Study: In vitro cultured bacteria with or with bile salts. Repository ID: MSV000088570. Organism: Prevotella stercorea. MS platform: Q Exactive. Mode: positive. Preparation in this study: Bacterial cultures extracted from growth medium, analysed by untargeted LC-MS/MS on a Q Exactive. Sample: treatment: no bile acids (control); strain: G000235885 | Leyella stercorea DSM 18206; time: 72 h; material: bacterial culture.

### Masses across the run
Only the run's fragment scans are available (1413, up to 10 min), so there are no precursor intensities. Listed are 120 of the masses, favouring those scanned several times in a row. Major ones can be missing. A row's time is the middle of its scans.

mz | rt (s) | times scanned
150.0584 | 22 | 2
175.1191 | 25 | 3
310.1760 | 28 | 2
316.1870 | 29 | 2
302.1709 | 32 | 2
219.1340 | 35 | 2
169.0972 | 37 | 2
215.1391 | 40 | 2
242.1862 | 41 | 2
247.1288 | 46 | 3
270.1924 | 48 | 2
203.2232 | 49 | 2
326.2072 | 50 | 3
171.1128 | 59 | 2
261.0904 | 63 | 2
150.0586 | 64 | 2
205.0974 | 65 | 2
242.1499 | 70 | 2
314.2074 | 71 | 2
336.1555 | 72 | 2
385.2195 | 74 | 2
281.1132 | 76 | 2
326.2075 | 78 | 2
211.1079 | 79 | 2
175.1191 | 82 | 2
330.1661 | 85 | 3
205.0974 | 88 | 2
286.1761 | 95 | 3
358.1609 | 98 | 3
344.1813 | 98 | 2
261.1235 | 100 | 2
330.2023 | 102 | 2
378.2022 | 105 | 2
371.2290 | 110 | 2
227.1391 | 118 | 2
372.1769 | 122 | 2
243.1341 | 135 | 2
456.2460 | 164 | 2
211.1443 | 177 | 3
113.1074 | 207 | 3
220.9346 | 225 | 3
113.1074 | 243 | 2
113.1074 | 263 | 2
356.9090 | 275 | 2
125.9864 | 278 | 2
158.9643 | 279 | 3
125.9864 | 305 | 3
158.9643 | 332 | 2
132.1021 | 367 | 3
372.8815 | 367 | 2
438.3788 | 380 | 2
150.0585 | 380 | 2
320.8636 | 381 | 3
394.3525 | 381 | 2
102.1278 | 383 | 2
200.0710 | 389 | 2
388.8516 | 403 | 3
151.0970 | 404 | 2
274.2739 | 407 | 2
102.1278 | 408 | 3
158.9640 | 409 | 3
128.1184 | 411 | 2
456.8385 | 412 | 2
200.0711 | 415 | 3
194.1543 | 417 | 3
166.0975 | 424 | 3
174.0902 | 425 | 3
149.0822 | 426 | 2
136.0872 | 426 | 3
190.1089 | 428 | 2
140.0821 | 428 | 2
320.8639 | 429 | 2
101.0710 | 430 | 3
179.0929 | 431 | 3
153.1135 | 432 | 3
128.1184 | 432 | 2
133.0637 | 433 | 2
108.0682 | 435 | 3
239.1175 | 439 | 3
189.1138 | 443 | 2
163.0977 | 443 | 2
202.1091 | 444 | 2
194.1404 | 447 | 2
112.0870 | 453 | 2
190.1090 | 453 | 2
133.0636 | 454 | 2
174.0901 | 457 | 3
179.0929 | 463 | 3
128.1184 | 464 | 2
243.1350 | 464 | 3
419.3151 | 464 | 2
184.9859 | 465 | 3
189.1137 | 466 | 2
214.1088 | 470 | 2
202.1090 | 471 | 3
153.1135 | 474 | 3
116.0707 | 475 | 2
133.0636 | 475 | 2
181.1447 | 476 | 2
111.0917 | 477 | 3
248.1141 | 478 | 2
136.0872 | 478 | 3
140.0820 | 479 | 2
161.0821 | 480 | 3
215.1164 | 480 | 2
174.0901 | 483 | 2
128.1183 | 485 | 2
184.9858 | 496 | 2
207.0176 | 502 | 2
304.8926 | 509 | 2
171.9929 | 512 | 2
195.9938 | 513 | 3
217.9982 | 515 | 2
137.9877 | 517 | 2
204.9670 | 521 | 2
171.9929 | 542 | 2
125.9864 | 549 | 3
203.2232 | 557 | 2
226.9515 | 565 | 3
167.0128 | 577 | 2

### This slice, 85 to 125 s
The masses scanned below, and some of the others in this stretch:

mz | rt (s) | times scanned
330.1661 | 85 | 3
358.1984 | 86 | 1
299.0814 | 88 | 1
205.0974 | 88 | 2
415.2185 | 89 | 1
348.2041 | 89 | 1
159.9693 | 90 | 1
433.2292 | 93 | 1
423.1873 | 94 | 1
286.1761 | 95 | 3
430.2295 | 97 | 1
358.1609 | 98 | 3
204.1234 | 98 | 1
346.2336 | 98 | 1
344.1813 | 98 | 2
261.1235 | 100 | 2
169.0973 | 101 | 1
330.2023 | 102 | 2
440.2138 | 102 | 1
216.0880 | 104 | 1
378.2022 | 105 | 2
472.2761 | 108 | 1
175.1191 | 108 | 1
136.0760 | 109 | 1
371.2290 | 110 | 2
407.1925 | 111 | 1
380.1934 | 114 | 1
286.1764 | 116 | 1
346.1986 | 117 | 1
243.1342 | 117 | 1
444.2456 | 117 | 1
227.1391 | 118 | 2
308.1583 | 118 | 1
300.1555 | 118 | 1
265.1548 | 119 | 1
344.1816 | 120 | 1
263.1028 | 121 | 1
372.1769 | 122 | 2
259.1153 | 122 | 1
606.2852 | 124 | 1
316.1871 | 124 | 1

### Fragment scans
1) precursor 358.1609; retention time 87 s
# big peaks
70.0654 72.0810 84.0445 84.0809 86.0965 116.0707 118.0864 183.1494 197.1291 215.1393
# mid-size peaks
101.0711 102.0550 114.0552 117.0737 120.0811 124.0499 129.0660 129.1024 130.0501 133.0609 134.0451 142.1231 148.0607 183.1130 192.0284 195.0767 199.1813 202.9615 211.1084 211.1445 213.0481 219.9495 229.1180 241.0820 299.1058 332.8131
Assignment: The ion is C15H24N3O7+.
Annotated peaks:
70.0654: C4H8N+
72.0810: C4H10N+
84.0445: C4H6NO+
84.0809: C5H10N+
86.0965: C5H12N+
101.0711: C4H9N2O+
102.0550: C4H8NO2+
114.0552: C5H8NO2+
116.0707: C5H10NO2+
118.0864: C5H12NO2+
120.0811: C8H10N+
124.0499: C5H6N3O+
129.0660: C5H9N2O2+
129.1024: C6H13N2O+
130.0501: C5H8NO3+
133.0609: C4H9N2O3+
134.0451: C4H8NO4+
142.1231: C8H16NO+
148.0607: C5H10NO4+
183.1130: C9H15N2O2+
183.1494: C10H19N2O+
192.0284: C9H6NO4+
195.0767: C9H11N2O3+
197.1291: C10H17N2O2+
211.1084: C10H15N2O3+
211.1445: C11H19N2O2+
215.1393: C10H19N2O3+
229.1180: C10H17N2O4+
241.0820: C10H13N2O5+

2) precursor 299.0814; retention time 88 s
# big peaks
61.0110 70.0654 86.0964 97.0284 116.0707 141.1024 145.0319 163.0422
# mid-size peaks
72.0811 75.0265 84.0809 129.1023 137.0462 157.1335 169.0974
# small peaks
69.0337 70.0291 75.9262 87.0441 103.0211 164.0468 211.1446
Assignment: [M+H]+ of C11H14N4O4S; best candidate, uncertain: 5'-Methylthioinosine, CSCC1OC(n2cnc3c(=O)[nH]cnc32)C(O)C1O. Class: 5'-deoxyribonucleosides.
Structure candidates for C11H14N4O4S [M+H]+, most likely first:
5'-Methylthioinosine, CSCC1OC(n2cnc3c(=O)[nH]cnc32)C(O)C1O: 0.67
CSC1OC(Cn2cnc3c(=O)[nH]cnc32)C(O)C1O: 0.06
not listed: 0.27
Annotated peaks:
61.0110: C2H5S+
69.0337: C4H5O+
70.0654: C4H8N+
72.0811: C4H10N+
75.0265: C3H7S+
84.0809: C5H10N+
86.0964: C5H12N+
87.0441: C4H7O2+
97.0284: C5H5O2+
103.0211: C4H7OS+
116.0707: C5H10NO2+
137.0462: C5H5N4O+
141.1024: C7H13N2O+
145.0319: C6H9O2S+
163.0422: C6H11O3S+
169.0974: C8H13N2O2+

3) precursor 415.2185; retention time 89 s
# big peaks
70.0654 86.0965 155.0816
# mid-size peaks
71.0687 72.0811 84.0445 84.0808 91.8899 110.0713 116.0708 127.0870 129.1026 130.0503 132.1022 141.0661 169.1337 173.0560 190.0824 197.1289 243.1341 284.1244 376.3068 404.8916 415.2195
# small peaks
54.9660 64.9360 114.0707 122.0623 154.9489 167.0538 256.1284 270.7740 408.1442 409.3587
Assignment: Ion C18H31N4O7+, likely [M+H]+ of C18H30N4O7; structure open. Class: Polypeptides.
Structure candidates for C18H30N4O7 [M+H]+, most likely first:
CCC(C)C(NC(=O)C(CCC(=O)O)NC(=O)CNC(=O)C1CCCN1)C(=O)O (in silico): 0.10
CC(C)CC(NC(=O)C(CCC(=O)O)NC(=O)CNC(=O)C1CCCN1)C(=O)O (in silico): 0.09
not listed: 0.81
Annotated peaks:
70.0654: C4H8N+
72.0811: C4H10N+
84.0445: C4H6NO+
84.0808: C5H10N+
86.0965: C5H12N+
110.0713: C5H8N3+
116.0708: C5H10NO2+
127.0870: C6H11N2O+
129.1026: C6H13N2O+
130.0503: C5H8NO3+
132.1022: C6H14NO2+
141.0661: C6H9N2O2+
155.0816: C7H11N2O2+
169.1337: C9H17N2O+
173.0560: C6H9N2O4+
190.0824: C6H12N3O4+
197.1289: C10H17N2O2+
243.1341: C11H19N2O4+
284.1244: C12H18N3O5+
415.2195: C18H31N4O7+ (precursor)

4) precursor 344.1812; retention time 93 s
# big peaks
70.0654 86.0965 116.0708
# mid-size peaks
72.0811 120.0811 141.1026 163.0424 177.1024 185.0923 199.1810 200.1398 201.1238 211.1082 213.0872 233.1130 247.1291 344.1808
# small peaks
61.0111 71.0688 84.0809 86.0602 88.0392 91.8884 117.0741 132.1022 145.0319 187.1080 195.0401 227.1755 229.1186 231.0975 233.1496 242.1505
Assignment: Ion C15H26N3O6+, likely [M+H]+ of C15H25N3O6; structure open.
Annotated peaks:
70.0654: C4H8N+
72.0811: C4H10N+
86.0965: C5H12N+
116.0708: C5H10NO2+
120.0811: C8H10N+
141.1026: C7H13N2O+
177.1024: C10H13N2O+
185.0923: C8H13N2O3+
199.1810: C11H23N2O+
200.1398: C9H18N3O2+
201.1238: C9H17N2O3+
211.1082: C10H15N2O3+
213.0872: C9H13N2O4+
227.1755: C12H23N2O2+
229.1186: C10H17N2O4+
233.1130: C9H17N2O5+
247.1291: C10H19N2O5+ (C5H7NO lost)
344.1808: C15H26N3O6+ (precursor)

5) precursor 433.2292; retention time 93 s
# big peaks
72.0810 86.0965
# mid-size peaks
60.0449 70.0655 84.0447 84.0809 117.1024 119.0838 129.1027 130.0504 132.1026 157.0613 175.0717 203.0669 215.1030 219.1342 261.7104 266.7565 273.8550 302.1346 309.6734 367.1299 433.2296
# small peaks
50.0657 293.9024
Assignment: Ion C18H33N4O8+, likely [M+H]+ of C18H32N4O8; structure open.
Annotated peaks:
60.0449: C2H6NO+
70.0655: C4H8N+
72.0810: C4H10N+
84.0447: C4H6NO+
84.0809: C5H10N+
86.0965: C5H12N+
117.1024: C5H13N2O+
129.1027: C6H13N2O+
130.0504: C5H8NO3+
132.1026: C6H14NO2+
157.0613: C6H9N2O3+
175.0717: C6H11N2O4+
203.0669: C7H11N2O5+
215.1030: C9H15N2O4+
219.1342: C9H19N2O4+
302.1346: C12H20N3O6+
433.2296: C18H33N4O8+ (precursor)

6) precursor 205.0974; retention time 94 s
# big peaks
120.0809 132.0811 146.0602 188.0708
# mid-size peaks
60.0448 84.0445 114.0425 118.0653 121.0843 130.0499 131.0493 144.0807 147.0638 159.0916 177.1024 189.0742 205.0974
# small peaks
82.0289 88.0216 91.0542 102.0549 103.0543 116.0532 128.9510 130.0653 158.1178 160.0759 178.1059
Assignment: The ion is C11H13N2O2+.
Structure candidates for C11H12N2O2 [M+H]+, most likely first:
O=C1CNC(=O)C(Cc2ccccc2)N1: 0.25
not listed: 0.75
Annotated peaks:
60.0448: C2H6NO+
84.0445: C4H6NO+
118.0653: C8H8N+ (C3H5NO2 lost)
120.0809: C8H10N+ (C3H3NO2 lost)
131.0493: C9H7O+ (C2H6N2O lost)
132.0811: C9H10N+ (C2H3NO2 lost)
144.0807: C10H10N+ (CH3NO2 lost)
146.0602: C9H8NO+ (C2H5NO lost)
159.0916: C10H11N2+ (CH2O2 lost)
177.1024: C10H13N2O+ (CO lost)
188.0708: C11H10NO2+ (NH3 lost)
205.0974: C11H13N2O2+ (precursor)

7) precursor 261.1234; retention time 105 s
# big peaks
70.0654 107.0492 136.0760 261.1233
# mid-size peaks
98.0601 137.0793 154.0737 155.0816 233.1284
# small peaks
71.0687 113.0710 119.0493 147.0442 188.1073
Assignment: Putatively cyclo(tyrosyl-prolyl) (C14H16N2O3, [M+H]+): O=C1C(Cc2ccc(O)cc2)N=C(O)C2CCCN12.
Annotated peaks:
70.0654: C4H8N+ pyrrolinium (proline/pyrrolidine immonium)
98.0601: C5H8NO+
107.0492: C7H7O+ hydroxybenzyl
113.0710: C5H9N2O+
119.0493: C8H7O+
136.0760: C8H10NO+ tyrosine immonium
147.0442: C9H7O2+
155.0816: C7H11N2O2+
188.1073: C12H14NO+ (C2H3NO2 lost)
233.1284: C13H17N2O2+ (CO lost)
261.1233: C14H17N2O3+ (precursor)

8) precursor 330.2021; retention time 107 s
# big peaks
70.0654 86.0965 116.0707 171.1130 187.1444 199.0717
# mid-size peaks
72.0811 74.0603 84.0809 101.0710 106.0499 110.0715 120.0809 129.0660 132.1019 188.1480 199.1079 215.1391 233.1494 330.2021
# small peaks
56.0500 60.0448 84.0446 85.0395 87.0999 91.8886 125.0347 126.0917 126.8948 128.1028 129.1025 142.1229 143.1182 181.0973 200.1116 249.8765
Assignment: Ion C15H28N3O5+, likely [M+H]+ of C15H27N3O5; structure open. Class: Carboxylic acids and derivatives.
Structure candidates for C15H27N3O5 [M+H]+, most likely first:
Thr-Ile-Pro, CCC(C)C(NC(=O)C(N)C(C)O)C(=O)N1CCCC1C(=O)O: 0.17
Thr-Leu-Pro, CC(C)CC(NC(=O)C(N)C(C)O)C(=O)N1CCCC1C(=O)O: 0.09
not listed: 0.74
Annotated peaks:
60.0448: C2H6NO+
70.0654: C4H8N+
72.0811: C4H10N+
74.0603: C3H8NO+
84.0446: C4H6NO+
84.0809: C5H10N+
86.0965: C5H12N+
101.0710: C4H9N2O+
106.0499: C3H8NO3+
110.0715: C5H8N3+
116.0707: C5H10NO2+
120.0809: C8H10N+
126.0917: C7H12NO+
129.0660: C5H9N2O2+
132.1019: C6H14NO2+
171.1130: C8H15N2O2+
181.0973: C9H13N2O2+
187.1444: C9H19N2O2+
199.0717: C8H11N2O4+
199.1079: C9H15N2O3+
215.1391: C10H19N2O3+
233.1494: C10H21N2O4+ (C5H7NO lost)
330.2021: C15H28N3O5+ (precursor)

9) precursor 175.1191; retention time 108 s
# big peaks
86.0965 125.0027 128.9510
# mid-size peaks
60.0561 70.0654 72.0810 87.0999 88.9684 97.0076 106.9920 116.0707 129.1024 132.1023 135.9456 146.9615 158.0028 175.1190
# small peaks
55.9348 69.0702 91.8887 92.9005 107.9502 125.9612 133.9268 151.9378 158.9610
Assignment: Ion C6H15N4O2+, likely [M+H]+ of C6H14N4O2; structure open.
Structure candidates for C6H14N4O2 [M+H]+, most likely first:
Arginine, NC(N)=NCCCC(N)C(=O)O: 0.35
not listed: 0.65
Annotated peaks:
70.0654: C4H8N+
72.0810: C4H10N+
86.0965: C5H12N+ (CH3N3O2 lost)
116.0707: C5H10NO2+ (CH5N3 lost)
175.1190: C6H15N4O2+ (precursor)

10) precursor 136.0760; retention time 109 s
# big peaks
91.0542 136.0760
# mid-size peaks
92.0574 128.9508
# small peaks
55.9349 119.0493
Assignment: The ion is C8H10NO+. Class: Benzene and substituted derivatives.
Annotated peaks:
91.0542: C7H7+ (CH3NO lost)
136.0760: C8H10NO+ (precursor)

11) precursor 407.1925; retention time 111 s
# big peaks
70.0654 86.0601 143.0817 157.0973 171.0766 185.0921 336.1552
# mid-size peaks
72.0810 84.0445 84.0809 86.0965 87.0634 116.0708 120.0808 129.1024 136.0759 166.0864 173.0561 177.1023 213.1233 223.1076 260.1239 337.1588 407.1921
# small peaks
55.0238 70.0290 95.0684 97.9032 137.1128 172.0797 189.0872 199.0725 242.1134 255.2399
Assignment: Ion C19H27N4O6+, likely [M+H]+ of C19H26N4O6; structure open.
Structure candidates for C19H26N4O6 [M+H]+, most likely first:
CC(N)C(=O)N1CC(O)CC1C(=O)NCC(=O)NC(Cc1ccccc1)C(=O)O (in silico): 0.16
not listed: 0.84
Annotated peaks:
70.0290: C3H4NO+
70.0654: C4H8N+
72.0810: C4H10N+
84.0445: C4H6NO+
84.0809: C5H10N+
86.0601: C4H8NO+
86.0965: C5H12N+
116.0708: C5H10NO2+
120.0808: C8H10N+
129.1024: C6H13N2O+
136.0759: C8H10NO+
143.0817: C6H11N2O2+
157.0973: C7H13N2O2+
166.0864: C9H12NO2+
171.0766: C7H11N2O3+
173.0561: C6H9N2O4+
177.1023: C10H13N2O+
185.0921: C8H13N2O3+
189.0872: C7H13N2O4+
199.0725: C8H11N2O4+
213.1233: C10H17N2O3+
223.1076: C11H15N2O3+
242.1134: C10H16N3O4+
260.1239: C10H18N3O5+
336.1552: C16H22N3O5+ (C3H5NO lost)
407.1921: C19H27N4O6+ (precursor)

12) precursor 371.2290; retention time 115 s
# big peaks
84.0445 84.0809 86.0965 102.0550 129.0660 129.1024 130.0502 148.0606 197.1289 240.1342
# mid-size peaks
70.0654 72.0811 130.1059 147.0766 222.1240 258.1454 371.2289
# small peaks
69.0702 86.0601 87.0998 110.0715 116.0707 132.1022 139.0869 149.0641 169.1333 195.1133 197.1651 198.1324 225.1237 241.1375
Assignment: Best ion formula, uncertain: C17H31N4O5+.
Annotated peaks:
70.0654: C4H8N+
72.0811: C4H10N+
84.0445: C4H6NO+
84.0809: C5H10N+
86.0965: C5H12N+
102.0550: C4H8NO2+
129.0660: C5H9N2O2+
129.1024: C6H13N2O+
130.0502: C5H8NO3+
132.1022: C6H14NO2+
147.0766: C5H11N2O3+
148.0606: C5H10NO4+
197.1289: C10H17N2O2+
222.1240: C11H16N3O2+
225.1237: C11H17N2O3+
240.1342: C11H18N3O3+
258.1454: C11H20N3O4+
371.2289: C17H31N4O5+ (precursor)

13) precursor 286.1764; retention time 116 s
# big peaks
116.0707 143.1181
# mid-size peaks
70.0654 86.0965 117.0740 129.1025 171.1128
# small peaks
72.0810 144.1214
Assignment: [M+H]+ of C13H23N3O4; a weak lead is Ala-Val-Pro, CC(N)C(=O)NC(C(=O)N1CCCC1C(=O)O)C(C)C or something close to it. Class: Carboxylic acids and derivatives.
Structure candidates for C13H23N3O4 [M+H]+, most likely first:
Ala-Val-Pro, CC(N)C(=O)NC(C(=O)N1CCCC1C(=O)O)C(C)C: 0.33
Val-Ala-Pro, CC(NC(=O)C(N)C(C)C)C(=O)N1CCCC1C(=O)O: 0.04
CC(C)CC(N)C(=O)NCC(=O)N1CCCC1C(=O)O: 0.04
not listed: 0.59
Annotated peaks:
70.0654: C4H8N+
86.0965: C5H12N+
116.0707: C5H10NO2+
129.1025: C6H13N2O+
143.1181: C7H15N2O+
171.1128: C8H15N2O2+

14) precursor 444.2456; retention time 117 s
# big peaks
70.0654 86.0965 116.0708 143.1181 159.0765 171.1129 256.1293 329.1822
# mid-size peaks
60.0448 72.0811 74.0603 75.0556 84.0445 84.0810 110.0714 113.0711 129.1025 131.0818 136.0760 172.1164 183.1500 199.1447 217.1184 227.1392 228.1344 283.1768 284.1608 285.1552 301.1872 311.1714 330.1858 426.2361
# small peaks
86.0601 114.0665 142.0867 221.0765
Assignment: Ion C19H34N5O7+, likely [M+H]+ of C19H33N5O7; structure open. Class: Polypeptides.
Annotated peaks:
60.0448: C2H6NO+
70.0654: C4H8N+
72.0811: C4H10N+
74.0603: C3H8NO+
75.0556: C2H7N2O+
84.0445: C4H6NO+
84.0810: C5H10N+
86.0601: C4H8NO+
86.0965: C5H12N+
110.0714: C5H8N3+
113.0711: C5H9N2O+
114.0665: C4H8N3O+
116.0708: C5H10NO2+
129.1025: C6H13N2O+
131.0818: C5H11N2O2+
136.0760: C8H10NO+
142.0867: C7H12NO2+
143.1181: C7H15N2O+
159.0765: C6H11N2O3+
171.1129: C8H15N2O2+
183.1500: C10H19N2O+
199.1447: C10H19N2O2+
217.1184: C9H17N2O4+
221.0765: C7H13N2O6+
227.1392: C11H19N2O3+
228.1344: C10H18N3O3+
256.1293: C11H18N3O4+
283.1768: C13H23N4O3+
284.1608: C13H22N3O4+
285.1552: C12H21N4O4+
301.1872: C13H25N4O4+
311.1714: C14H23N4O4+
329.1822: C14H25N4O5+
426.2361: C19H32N5O6+ (H2O lost)

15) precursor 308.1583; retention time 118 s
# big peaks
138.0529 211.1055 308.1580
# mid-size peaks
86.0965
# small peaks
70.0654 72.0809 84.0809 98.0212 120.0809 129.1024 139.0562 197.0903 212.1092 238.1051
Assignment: Appears at about the same time as scan 13, and the two masses fit one molecule, C13H23N3O4, as [M+H]+ there and [M+Na]+ here. The ion is then C13H23N3NaO4+.
Annotated peaks:
70.0654: C4H8N+
84.0809: C5H10N+
86.0965: C5H12N+
98.0212: C2H5NNaO2+
129.1024: C6H13N2O+
138.0529: C5H9NNaO2+
197.0903: C7H14N2NaO3+
211.1055: C8H16N2NaO3+ (C5H7NO lost)
308.1580: C13H23N3NaO4+ (precursor)

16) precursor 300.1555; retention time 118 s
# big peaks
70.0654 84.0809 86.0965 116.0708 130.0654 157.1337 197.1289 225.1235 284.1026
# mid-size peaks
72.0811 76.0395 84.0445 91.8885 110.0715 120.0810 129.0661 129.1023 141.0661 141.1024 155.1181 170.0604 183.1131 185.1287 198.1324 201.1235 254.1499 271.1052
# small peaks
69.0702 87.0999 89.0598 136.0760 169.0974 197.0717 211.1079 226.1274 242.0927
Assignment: Best ion formula, uncertain: C13H22N3O5+.
Annotated peaks:
70.0654: C4H8N+
72.0811: C4H10N+
76.0395: C2H6NO2+
84.0445: C4H6NO+
84.0809: C5H10N+
86.0965: C5H12N+
110.0715: C5H8N3+
116.0708: C5H10NO2+
120.0810: C8H10N+
129.0661: C5H9N2O2+
129.1023: C6H13N2O+
130.0654: C9H8N+
141.0661: C6H9N2O2+
141.1024: C7H13N2O+
155.1181: C8H15N2O+
157.1337: C8H17N2O+
170.0604: C11H8NO+
183.1131: C9H15N2O2+
185.1287: C9H17N2O2+
197.1289: C10H17N2O2+
201.1235: C9H17N2O3+ (C4H5NO2 lost)
225.1235: C11H17N2O3+ (C2H5NO2 lost)
254.1499: C12H20N3O3+ (CH2O2 lost)

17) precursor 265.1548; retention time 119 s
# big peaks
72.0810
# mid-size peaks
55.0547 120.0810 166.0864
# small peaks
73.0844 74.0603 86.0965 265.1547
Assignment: [M+H]+, C14H20N2O3, CC(C)C(N)C(=O)NC(Cc1ccccc1)C(=O)O, Valylphenylalanine [level 2].
Annotated peaks:
55.0547: C4H7+
72.0810: C4H10N+ valine immonium
86.0965: C5H12N+
120.0810: C8H10N+ phenylalanine immonium
166.0864: C9H12NO2+ (C5H9NO lost)
265.1547: C14H21N2O3+ (precursor)

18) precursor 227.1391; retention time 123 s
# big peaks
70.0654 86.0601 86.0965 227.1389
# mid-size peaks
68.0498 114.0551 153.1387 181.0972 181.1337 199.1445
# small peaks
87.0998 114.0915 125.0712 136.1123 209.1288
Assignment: Ion C11H19N2O3+, likely [M+H]+ of C11H18N2O3; structure open. Class: Carboxylic acids and derivatives.
Structure candidates for C11H18N2O3 [M+H]+, most likely first:
CC(C)CC1NC(=O)C2C(O)CCN2C1=O: 0.27
cyclo(L-Leu-L-4-Hyp), CC(C)CC1NC(=O)C2CC(O)CN2C1=O: 0.12
cyclo(2-Hydroxy-Pro-Leu), CC(C)CC1NC(=O)C2(O)CCCN2C1=O: 0.09
CCC(C)C1NC(=O)C2C(O)CCN2C1=O: 0.06
CC(C)CC1N=C(O)C2CCC(O)N2C1=O: 0.06
not listed: 0.40
Annotated peaks:
68.0498: C4H6N+
70.0654: C4H8N+
86.0601: C4H8NO+
86.0965: C5H12N+
114.0551: C5H8NO2+
153.1387: C9H17N2+ (C2H2O3 lost)
181.0972: C9H13N2O2+ (C2H6O lost)
181.1337: C10H17N2O+ (CH2O2 lost)
199.1445: C10H19N2O2+ (CO lost)
209.1288: C11H17N2O2+ (H2O lost)
227.1389: C11H19N2O3+ (precursor)

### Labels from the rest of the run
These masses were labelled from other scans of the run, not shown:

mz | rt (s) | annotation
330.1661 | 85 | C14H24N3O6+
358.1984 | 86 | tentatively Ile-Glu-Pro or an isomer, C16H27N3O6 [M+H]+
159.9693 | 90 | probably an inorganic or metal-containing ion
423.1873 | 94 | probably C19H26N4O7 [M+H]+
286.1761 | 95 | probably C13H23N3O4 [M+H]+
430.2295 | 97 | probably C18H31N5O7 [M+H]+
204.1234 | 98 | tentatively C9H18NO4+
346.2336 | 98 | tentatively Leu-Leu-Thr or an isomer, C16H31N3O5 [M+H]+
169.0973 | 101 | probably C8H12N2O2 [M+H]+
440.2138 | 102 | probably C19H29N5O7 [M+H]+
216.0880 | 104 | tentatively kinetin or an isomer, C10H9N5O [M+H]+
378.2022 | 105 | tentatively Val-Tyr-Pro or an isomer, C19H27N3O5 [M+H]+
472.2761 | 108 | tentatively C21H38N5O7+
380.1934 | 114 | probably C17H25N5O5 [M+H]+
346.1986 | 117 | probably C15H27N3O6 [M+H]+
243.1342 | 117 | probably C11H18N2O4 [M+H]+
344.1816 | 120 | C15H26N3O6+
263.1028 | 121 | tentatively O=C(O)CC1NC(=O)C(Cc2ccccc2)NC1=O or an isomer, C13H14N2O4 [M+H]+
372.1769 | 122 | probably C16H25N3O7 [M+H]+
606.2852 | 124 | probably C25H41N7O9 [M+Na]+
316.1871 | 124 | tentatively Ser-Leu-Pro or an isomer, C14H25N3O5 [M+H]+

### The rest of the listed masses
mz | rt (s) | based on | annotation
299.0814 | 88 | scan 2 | tentatively 5'-Methylthioinosine, C11H14N4O4S [M+H]+
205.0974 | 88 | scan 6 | C11H13N2O2+
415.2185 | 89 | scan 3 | probably C18H30N4O7 [M+H]+
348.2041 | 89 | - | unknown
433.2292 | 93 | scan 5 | probably C18H32N4O8 [M+H]+
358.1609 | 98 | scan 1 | C15H24N3O7+
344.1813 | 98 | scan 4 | probably C15H25N3O6 [M+H]+
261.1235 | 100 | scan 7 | putatively cyclo(tyrosyl-prolyl), C14H16N2O3 [M+H]+
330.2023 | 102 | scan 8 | probably C15H27N3O5 [M+H]+
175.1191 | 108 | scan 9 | probably C6H14N4O2 [M+H]+
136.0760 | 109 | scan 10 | C8H10NO+
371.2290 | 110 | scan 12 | tentatively C17H31N4O5+
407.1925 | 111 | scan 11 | probably C19H26N4O6 [M+H]+
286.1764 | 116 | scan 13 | tentatively Ala-Val-Pro or an isomer, C13H23N3O4 [M+H]+
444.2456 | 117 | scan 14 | probably C19H33N5O7 [M+H]+
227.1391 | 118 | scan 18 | probably C11H18N2O3 [M+H]+
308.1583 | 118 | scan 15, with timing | probably [M+Na]+ of the molecule that gives 286.1764 (tentatively Ala-Val-Pro or an isomer)
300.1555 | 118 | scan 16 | tentatively C13H22N3O5+
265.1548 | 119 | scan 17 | putatively Valylphenylalanine, C14H20N2O3 [M+H]+
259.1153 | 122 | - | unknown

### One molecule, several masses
- At 116 s, 2 masses probably come from one molecule, tentatively Ala-Val-Pro or an isomer (C13H23N3O4): 286.1764 [M+H]+ and 308.1583 [M+Na]+.